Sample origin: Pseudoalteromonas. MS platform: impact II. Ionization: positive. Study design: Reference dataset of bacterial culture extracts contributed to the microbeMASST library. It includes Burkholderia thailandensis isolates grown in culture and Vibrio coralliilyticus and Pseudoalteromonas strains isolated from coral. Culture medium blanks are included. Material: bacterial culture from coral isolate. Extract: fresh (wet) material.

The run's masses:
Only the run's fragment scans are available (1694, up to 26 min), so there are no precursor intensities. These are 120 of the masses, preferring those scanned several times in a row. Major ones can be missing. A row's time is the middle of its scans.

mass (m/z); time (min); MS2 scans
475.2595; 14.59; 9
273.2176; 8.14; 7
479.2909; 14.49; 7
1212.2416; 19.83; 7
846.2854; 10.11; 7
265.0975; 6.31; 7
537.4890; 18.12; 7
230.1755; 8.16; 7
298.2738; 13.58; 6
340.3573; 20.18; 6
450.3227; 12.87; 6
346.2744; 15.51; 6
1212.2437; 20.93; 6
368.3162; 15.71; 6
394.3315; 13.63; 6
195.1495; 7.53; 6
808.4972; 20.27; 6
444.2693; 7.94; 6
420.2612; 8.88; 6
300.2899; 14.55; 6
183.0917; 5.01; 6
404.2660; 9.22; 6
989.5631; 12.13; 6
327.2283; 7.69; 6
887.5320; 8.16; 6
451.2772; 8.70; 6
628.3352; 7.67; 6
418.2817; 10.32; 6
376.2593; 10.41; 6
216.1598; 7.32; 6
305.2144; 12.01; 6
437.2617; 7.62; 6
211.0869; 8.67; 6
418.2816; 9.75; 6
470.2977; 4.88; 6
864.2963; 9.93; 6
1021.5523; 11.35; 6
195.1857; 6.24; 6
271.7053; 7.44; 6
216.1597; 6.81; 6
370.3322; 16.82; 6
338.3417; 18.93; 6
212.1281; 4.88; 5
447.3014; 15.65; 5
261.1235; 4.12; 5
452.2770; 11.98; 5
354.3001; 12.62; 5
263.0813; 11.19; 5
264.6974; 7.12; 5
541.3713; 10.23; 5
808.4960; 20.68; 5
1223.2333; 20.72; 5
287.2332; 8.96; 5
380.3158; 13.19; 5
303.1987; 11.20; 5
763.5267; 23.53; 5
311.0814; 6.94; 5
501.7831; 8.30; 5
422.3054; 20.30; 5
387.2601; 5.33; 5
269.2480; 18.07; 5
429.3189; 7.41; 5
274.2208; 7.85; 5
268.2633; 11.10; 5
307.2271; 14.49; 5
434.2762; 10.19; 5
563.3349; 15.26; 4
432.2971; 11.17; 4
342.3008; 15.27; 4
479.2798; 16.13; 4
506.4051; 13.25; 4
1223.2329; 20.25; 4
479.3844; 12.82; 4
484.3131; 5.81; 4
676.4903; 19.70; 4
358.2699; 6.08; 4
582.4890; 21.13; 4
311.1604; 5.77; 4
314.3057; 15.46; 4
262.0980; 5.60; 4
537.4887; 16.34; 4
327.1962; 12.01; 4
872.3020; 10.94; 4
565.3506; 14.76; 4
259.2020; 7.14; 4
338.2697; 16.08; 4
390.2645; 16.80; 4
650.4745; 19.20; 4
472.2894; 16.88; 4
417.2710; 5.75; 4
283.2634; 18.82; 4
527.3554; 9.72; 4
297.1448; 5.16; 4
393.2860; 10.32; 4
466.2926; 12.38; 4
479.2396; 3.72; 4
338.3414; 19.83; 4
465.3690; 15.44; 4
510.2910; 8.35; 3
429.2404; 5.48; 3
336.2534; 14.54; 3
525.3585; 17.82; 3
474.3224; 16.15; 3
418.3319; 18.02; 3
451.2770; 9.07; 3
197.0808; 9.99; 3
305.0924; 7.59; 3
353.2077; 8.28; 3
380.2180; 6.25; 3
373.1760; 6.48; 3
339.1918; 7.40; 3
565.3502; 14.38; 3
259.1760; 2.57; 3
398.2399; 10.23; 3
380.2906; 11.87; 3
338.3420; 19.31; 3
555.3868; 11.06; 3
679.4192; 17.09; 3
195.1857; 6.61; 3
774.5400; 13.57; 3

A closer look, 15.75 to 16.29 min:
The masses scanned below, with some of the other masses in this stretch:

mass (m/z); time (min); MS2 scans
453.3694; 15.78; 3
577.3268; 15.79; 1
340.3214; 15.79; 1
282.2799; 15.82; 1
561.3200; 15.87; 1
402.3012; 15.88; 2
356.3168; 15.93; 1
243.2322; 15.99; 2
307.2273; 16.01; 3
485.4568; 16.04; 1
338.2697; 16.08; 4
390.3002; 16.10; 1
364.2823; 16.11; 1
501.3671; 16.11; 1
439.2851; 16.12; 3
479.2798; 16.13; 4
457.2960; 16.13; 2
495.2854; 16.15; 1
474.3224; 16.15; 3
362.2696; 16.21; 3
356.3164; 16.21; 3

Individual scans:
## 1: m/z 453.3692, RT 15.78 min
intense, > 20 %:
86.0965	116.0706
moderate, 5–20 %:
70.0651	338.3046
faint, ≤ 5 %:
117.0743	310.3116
Likely formula C26H48N2O4 ([M+H]+, ion C26H49N2O4+). Confidence 0.99.
Peak assignments:
- 70.0651 C4H8N+
- 86.0965 C5H12N+
- 116.0706 C5H10NO2+
- 310.3116 C20H40NO+
- 338.3046 C21H40NO2+

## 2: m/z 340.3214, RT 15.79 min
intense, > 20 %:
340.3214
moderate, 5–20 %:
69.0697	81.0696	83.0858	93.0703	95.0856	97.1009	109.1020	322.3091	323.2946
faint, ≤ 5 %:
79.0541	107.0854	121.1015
Likely the lipid NAE 19:1 (C21H41NO2, [M+H]+). Confidence 0.70.
Peak assignments:
- 69.0697 C5H9+
- 79.0541 C6H7+
- 81.0696 C6H9+
- 83.0858 C6H11+
- 93.0703 C7H9+
- 95.0856 C7H11+
- 97.1009 C7H13+
- 107.0854 C8H11+
- 109.1020 C8H13+
- 121.1015 C9H13+
- 322.3091 C21H40NO+ loss of H2O
- 323.2946 C21H39O2+ loss of NH3
- 340.3214 C21H42NO2+ (precursor)

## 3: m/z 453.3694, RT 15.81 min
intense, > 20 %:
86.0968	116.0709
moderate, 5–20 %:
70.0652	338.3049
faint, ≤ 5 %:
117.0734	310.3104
Likely formula C26H48N2O4 ([M+H]+, ion C26H49N2O4+). Confidence 0.99.
Peak assignments:
- 70.0652 C4H8N+
- 86.0968 C5H12N+
- 116.0709 C5H10NO2+
- 310.3104 C20H40NO+
- 338.3049 C21H40NO2+

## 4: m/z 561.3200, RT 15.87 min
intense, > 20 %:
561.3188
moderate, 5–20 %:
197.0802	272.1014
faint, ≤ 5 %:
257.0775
Likely formula C33H46O6 ([M+Na]+, ion C33H46NaO6+). This scan alone may not settle the call. Confidence 0.89.
Peak assignments:
- 197.0802 C10H13O4+
- 257.0775 C13H14NaO4+
- 272.1014 C14H17NaO4+•
- 561.3188 C33H46NaO6+ (precursor)

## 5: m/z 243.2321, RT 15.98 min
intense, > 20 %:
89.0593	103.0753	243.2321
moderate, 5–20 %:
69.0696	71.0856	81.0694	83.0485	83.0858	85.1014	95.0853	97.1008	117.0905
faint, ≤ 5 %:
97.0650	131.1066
The ion is C15H31O2+. Confidence 1.00.
Peak assignments:
- 69.0696 C5H9+
- 71.0856 C5H11+
- 81.0694 C6H9+
- 83.0485 C5H7O+
- 83.0858 C6H11+
- 85.1014 C6H13+
- 95.0853 C7H11+
- 97.0650 C6H9O+
- 97.1008 C7H13+
- 103.0753 C5H11O2+
- 117.0905 C6H13O2+
- 131.1066 C7H15O2+
- 243.2321 C15H31O2+ (precursor)

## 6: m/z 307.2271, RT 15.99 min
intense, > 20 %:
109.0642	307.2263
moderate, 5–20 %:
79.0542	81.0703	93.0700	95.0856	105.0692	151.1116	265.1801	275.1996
The ion is C19H31O3+. Confidence 1.00.
Peak assignments:
- 79.0542 C6H7+
- 81.0703 C6H9+
- 93.0700 C7H9+
- 95.0856 C7H11+
- 105.0692 C8H9+
- 109.0642 C7H9O+
- 151.1116 C10H15O+
- 265.1801 C16H25O3+ loss of C3H6
- 275.1996 C18H27O2+ loss of CH4O
- 307.2263 C19H31O3+ (precursor)

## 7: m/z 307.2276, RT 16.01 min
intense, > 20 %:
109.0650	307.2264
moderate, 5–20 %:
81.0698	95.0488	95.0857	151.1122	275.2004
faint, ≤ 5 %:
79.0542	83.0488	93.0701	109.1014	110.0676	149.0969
The ion is C19H31O3+. Confidence 1.00.
Peak assignments:
- 79.0542 C6H7+
- 81.0698 C6H9+
- 83.0488 C5H7O+
- 93.0701 C7H9+
- 95.0488 C6H7O+
- 95.0857 C7H11+
- 109.0650 C7H9O+
- 109.1014 C8H13+
- 149.0969 C10H13O+
- 151.1122 C10H15O+
- 275.2004 C18H27O2+ loss of CH4O
- 307.2264 C19H31O3+ (precursor)

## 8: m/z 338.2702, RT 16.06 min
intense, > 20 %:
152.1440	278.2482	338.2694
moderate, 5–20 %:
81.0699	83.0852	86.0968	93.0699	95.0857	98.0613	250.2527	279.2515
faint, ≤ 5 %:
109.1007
The ion is C20H36NO3+. Confidence 0.99.
Peak assignments:
- 81.0699 C6H9+
- 83.0852 C6H11+
- 86.0968 C5H12N+
- 93.0699 C7H9+
- 95.0857 C7H11+
- 109.1007 C8H13+
- 152.1440 C10H18N+
- 250.2527 C17H32N+ loss of C3H4O3
- 278.2482 C18H32NO+ loss of C2H4O2
- 338.2694 C20H36NO3+ (precursor)

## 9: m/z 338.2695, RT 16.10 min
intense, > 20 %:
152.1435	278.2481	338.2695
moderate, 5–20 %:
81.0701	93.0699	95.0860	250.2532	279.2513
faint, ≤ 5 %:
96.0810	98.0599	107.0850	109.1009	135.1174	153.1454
The ion is C20H36NO3+. Confidence 0.99.
Peak assignments:
- 81.0701 C6H9+
- 93.0699 C7H9+
- 95.0860 C7H11+
- 109.1009 C8H13+
- 152.1435 C10H18N+
- 250.2532 C17H32N+ loss of C3H4O3
- 278.2481 C18H32NO+ loss of C2H4O2
- 338.2695 C20H36NO3+ (precursor)

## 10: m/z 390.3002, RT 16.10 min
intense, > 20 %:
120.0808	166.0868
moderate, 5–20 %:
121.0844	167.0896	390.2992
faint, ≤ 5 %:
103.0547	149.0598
Phe-C15:0, C24H39NO3, [M+H]+, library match (level 2). SMILES CCCCCCCCCCCCCCC(=O)NC(Cc1ccccc1)C(=O)O Branching and double-bond position are not determined by this spectrum.
Peak assignments:
- 103.0547 C8H7+
- 120.0808 C8H10N+
- 149.0598 C9H9O2+
- 166.0868 C9H12NO2+
- 390.2992 C24H40NO3+ (precursor)

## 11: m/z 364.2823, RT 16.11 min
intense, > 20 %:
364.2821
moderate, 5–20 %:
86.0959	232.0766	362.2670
Best ion formula, uncertain: C20H39NNaO3+.

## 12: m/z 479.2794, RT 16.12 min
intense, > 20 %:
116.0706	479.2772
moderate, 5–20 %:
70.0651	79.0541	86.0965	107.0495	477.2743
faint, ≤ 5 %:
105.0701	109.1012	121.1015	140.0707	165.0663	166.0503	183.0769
Fragments with one fitting formula: 140.0707 C7H10NO2+, 121.1015 C9H13+, 116.0706 C5H10NO2+, 109.1012 C8H13+, 107.0495 C7H7O+, 105.0701 C8H9+, 86.0965 C5H12N+, 79.0541 C6H7+, 70.0651 C4H8N+. Commonly read as 86.0965 (leucine or isoleucine immonium), 70.0651 (proline immonium), though other structures fit. No confident formula. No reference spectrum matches.

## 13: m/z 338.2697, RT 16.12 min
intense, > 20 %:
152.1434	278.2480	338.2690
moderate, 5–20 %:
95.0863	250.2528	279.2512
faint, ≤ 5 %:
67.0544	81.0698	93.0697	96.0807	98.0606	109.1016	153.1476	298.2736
The ion is C20H36NO3+. Confidence 0.99.
Peak assignments:
- 81.0698 C6H9+
- 95.0863 C7H11+
- 152.1434 C10H18N+
- 250.2528 C17H32N+ loss of C3H4O3
- 278.2480 C18H32NO+ loss of C2H4O2
- 338.2690 C20H36NO3+ (precursor)

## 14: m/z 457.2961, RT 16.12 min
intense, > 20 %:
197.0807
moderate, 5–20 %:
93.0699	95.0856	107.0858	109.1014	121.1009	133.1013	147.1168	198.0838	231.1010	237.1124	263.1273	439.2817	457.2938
Best ion formula, uncertain: C28H41O5+. Another ion of the same compound would help confirm this. Confidence 0.69.
Peak assignments:
- 93.0699 C7H9+
- 95.0856 C7H11+
- 107.0858 C8H11+
- 109.1014 C8H13+
- 121.1009 C9H13+
- 133.1013 C10H13+
- 147.1168 C11H15+
- 197.0807 C10H13O4+
- 231.1010 C14H15O3+
- 237.1124 C13H17O4+
- 263.1273 C15H19O4+
- 457.2938 C28H41O5+ (precursor)

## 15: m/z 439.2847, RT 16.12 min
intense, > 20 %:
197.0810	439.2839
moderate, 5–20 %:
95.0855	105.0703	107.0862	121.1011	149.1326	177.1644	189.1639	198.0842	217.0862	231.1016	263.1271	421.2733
Level 4: C28H39O4+.
Peak assignments:
- 95.0855 C7H11+
- 105.0703 C8H9+
- 107.0862 C8H11+
- 121.1011 C9H13+
- 149.1326 C11H17+
- 177.1644 C13H21+
- 189.1639 C14H21+
- 197.0810 C10H13O4+
- 217.0862 C13H13O3+
- 231.1016 C14H15O3+
- 263.1271 C15H19O4+
- 421.2733 C28H37O3+ loss of H2O
- 439.2839 C28H39O4+ (precursor)

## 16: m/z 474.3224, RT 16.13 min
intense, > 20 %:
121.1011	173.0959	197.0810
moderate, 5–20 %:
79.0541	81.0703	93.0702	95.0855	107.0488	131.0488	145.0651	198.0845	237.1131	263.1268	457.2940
Best ion formula, uncertain: C28H44NO5+. Confidence 0.78.
Peak assignments:
- 79.0541 C6H7+
- 81.0703 C6H9+
- 93.0702 C7H9+
- 95.0855 C7H11+
- 107.0488 C7H7O+
- 121.1011 C9H13+
- 131.0488 C9H7O+
- 145.0651 C10H9O+
- 173.0959 C12H13O+
- 197.0810 C10H13O4+
- 237.1131 C13H17O4+
- 263.1268 C15H19O4+
- 457.2940 C28H41O5+ loss of NH3

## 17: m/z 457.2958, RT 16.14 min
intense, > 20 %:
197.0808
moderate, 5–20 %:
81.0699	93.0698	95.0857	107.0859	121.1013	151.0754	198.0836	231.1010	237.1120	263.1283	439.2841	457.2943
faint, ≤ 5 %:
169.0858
Best ion formula, uncertain: C28H41O5+. Another ion of the same compound would help confirm this. Confidence 0.74.
Peak assignments:
- 81.0699 C6H9+
- 93.0698 C7H9+
- 95.0857 C7H11+
- 107.0859 C8H11+
- 121.1013 C9H13+
- 151.0754 C9H11O2+
- 169.0858 C9H13O3+
- 197.0808 C10H13O4+
- 231.1010 C14H15O3+
- 237.1120 C13H17O4+
- 263.1283 C15H19O4+
- 439.2841 C28H39O4+ loss of H2O
- 457.2943 C28H41O5+ (precursor)

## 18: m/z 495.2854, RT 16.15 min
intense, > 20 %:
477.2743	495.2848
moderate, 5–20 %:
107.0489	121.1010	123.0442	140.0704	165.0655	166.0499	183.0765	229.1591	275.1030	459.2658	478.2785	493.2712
Likely formula C29H38N2O5 ([M+H]+, ion C29H39N2O5+). Confidence 0.91.
Candidates for C29H38N2O5 [M+H]+, with the chance of each:
- Ikarugamycin epoxide, CCC1C(C)CC2C3CC4C=CC(O)=C5C(=O)NC(CCCNC(=O)C=CCC4C3C3OC3C12)C5=O: 0.13
- Xanthobaccin C, CCC1CC2CC3C4CC=CC(=O)NCCCC5NC(=O)C(=C5O)C(=O)C=CC4CC(=O)C3C2C1C: 0.13
- not listed: 0.74
Peak assignments:
- 107.0489 C7H7O+
- 121.1010 C9H13+
- 123.0442 C7H7O2+
- 140.0704 C7H10NO2+
- 165.0655 C8H9N2O2+
- 166.0499 C8H8NO3+
- 183.0765 C8H11N2O3+
- 229.1591 C16H21O+
- 275.1030 C14H15N2O4+
- 459.2658 C29H35N2O3+ loss of 2 H2O
- 477.2743 C29H37N2O4+ loss of H2O
- 495.2848 C29H39N2O5+ (precursor)

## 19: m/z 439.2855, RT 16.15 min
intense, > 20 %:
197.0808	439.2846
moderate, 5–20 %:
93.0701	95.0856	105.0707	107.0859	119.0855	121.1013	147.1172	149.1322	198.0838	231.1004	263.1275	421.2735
Fragments with one fitting formula: 149.1322 C11H17+, 147.1172 C11H15+, 121.1013 C9H13+, 119.0855 C9H11+, 107.0859 C8H11+, 95.0856 C7H11+, 93.0701 C7H9+. No confident formula. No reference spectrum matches.

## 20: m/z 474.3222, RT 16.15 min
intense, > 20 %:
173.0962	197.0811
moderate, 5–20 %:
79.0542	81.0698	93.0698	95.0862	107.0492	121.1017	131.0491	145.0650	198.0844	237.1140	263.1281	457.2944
Best ion formula, uncertain: C28H44NO5+. Confidence 0.78.
Peak assignments:
- 79.0542 C6H7+
- 81.0698 C6H9+
- 93.0698 C7H9+
- 95.0862 C7H11+
- 107.0492 C7H7O+
- 121.1017 C9H13+
- 131.0491 C9H7O+
- 145.0650 C10H9O+
- 173.0962 C12H13O+
- 197.0811 C10H13O4+
- 263.1281 C15H19O4+
- 457.2944 C28H41O5+ loss of NH3

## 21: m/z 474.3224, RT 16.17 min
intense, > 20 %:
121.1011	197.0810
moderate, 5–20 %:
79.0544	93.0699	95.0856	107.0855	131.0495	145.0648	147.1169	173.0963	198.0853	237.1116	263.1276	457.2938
Best ion formula, uncertain: C28H44NO5+. Confidence 0.78.
Peak assignments:
- 79.0544 C6H7+
- 93.0699 C7H9+
- 95.0856 C7H11+
- 107.0855 C8H11+
- 121.1011 C9H13+
- 131.0495 C9H7O+
- 145.0648 C10H9O+
- 147.1169 C11H15+
- 173.0963 C12H13O+
- 197.0810 C10H13O4+
- 237.1116 C13H17O4+
- 263.1276 C15H19O4+
- 457.2938 C28H41O5+ loss of NH3

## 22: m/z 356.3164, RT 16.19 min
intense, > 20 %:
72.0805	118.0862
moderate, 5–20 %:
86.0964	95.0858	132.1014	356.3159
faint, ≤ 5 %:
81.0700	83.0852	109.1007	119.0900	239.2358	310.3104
Likely formula C21H41NO3 ([M+H]+, ion C21H42NO3+). Confidence 0.96.
Peak assignments:
- 72.0805 C4H10N+
- 81.0700 C6H9+
- 86.0964 C5H12N+
- 95.0858 C7H11+
- 118.0862 C5H12NO2+
- 132.1014 C6H14NO2+
- 310.3104 C20H40NO+ loss of CH2O2
- 356.3159 C21H42NO3+ (precursor)

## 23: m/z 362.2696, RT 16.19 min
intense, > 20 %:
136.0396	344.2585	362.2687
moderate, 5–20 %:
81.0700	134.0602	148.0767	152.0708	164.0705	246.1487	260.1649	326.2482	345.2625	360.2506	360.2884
The ion is C22H36NO3+. Confidence 0.99.
Peak assignments:
- 81.0700 C6H9+
- 134.0602 C8H8NO+
- 136.0396 C7H6NO2+
- 152.0708 C8H10NO2+
- 164.0705 C9H10NO2+
- 246.1487 C15H20NO2+
- 260.1649 C16H22NO2+
- 326.2482 C22H32NO+ loss of 2 H2O
- 344.2585 C22H34NO2+ loss of H2O
- 362.2687 C22H36NO3+ (precursor)

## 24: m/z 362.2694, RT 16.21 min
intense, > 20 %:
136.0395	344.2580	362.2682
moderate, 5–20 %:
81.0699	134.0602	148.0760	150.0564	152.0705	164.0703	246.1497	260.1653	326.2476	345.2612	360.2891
The ion is C22H36NO3+. Confidence 0.99.
Peak assignments:
- 81.0699 C6H9+
- 134.0602 C8H8NO+
- 136.0395 C7H6NO2+
- 148.0760 C9H10NO+
- 152.0705 C8H10NO2+
- 164.0703 C9H10NO2+
- 246.1497 C15H20NO2+
- 260.1653 C16H22NO2+
- 326.2476 C22H32NO+ loss of 2 H2O
- 344.2580 C22H34NO2+ loss of H2O
- 362.2682 C22H36NO3+ (precursor)

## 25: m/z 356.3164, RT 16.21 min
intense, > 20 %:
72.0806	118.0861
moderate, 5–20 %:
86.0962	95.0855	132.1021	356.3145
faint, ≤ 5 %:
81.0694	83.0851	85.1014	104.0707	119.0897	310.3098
Likely formula C21H41NO3 ([M+H]+, ion C21H42NO3+). Confidence 0.97.
Peak assignments:
- 72.0806 C4H10N+
- 86.0962 C5H12N+
- 95.0855 C7H11+
- 118.0861 C5H12NO2+
- 132.1021 C6H14NO2+
- 310.3098 C20H40NO+ loss of CH2O2
- 356.3145 C21H42NO3+ (precursor)

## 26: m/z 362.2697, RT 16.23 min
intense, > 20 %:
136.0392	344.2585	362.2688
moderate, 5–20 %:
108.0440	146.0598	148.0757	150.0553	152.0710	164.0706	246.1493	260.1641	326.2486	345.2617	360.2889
The ion is C22H36NO3+. Confidence 0.99.
Peak assignments:
- 108.0440 C6H6NO+
- 136.0392 C7H6NO2+
- 146.0598 C9H8NO+
- 148.0757 C9H10NO+
- 150.0553 C8H8NO2+
- 152.0710 C8H10NO2+
- 164.0706 C9H10NO2+
- 246.1493 C15H20NO2+
- 260.1641 C16H22NO2+
- 326.2486 C22H32NO+ loss of 2 H2O
- 344.2585 C22H34NO2+ loss of H2O
- 362.2688 C22H36NO3+ (precursor)

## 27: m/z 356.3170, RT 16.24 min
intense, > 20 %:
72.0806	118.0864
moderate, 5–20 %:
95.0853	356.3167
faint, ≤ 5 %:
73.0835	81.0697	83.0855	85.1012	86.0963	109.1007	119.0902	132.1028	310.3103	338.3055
Likely formula C21H41NO3 ([M+H]+, ion C21H42NO3+). Confidence 0.96. Class: Carboxylic acids and derivatives.
Peak assignments:
- 72.0806 C4H10N+
- 81.0697 C6H9+
- 95.0853 C7H11+
- 118.0864 C5H12NO2+
- 356.3167 C21H42NO3+ (precursor)

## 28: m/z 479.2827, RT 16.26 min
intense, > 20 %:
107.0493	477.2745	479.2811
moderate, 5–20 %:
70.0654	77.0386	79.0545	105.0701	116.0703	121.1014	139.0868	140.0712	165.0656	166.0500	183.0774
Fragments with one fitting formula: 140.0712 C7H10NO2+, 139.0868 C7H11N2O+, 121.1014 C9H13+, 116.0703 C5H10NO2+, 107.0493 C7H7O+, 105.0701 C8H9+, 79.0545 C6H7+, 77.0386 C6H5+, 70.0654 C4H8N+. Commonly read as 70.0654 (proline immonium), though other structures fit. No confident formula. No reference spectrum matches.

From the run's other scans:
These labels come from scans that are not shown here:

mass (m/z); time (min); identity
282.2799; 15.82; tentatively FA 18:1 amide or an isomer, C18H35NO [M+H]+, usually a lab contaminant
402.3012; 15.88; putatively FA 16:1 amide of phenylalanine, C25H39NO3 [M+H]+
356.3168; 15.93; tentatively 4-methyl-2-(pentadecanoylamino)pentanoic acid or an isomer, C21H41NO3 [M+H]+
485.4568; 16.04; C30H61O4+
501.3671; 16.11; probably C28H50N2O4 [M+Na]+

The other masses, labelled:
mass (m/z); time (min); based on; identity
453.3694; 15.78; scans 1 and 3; probably C26H48N2O4 [M+H]+
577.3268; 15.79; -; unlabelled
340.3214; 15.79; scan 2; likely NAE 19:1, C21H41NO2 [M+H]+
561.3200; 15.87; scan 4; probably C33H46O6 [M+Na]+
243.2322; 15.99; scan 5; C15H31O2+
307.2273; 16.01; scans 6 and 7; C19H31O3+
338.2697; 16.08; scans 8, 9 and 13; C20H36NO3+
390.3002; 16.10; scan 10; putatively Phe-C15:0 or an isomer, C24H39NO3 [M+H]+
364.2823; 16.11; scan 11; tentatively C20H39NNaO3+
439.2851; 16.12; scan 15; C28H39O4+
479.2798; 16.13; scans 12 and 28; unlabelled
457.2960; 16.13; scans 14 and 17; tentatively C28H41O5+
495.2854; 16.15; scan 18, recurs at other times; probably C29H38N2O5 [M+H]+ (perhaps background, or a peak's tail)
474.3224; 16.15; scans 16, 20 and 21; tentatively C28H44NO5+
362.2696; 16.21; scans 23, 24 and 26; C22H36NO3+
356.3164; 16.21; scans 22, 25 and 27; probably C21H41NO3 [M+H]+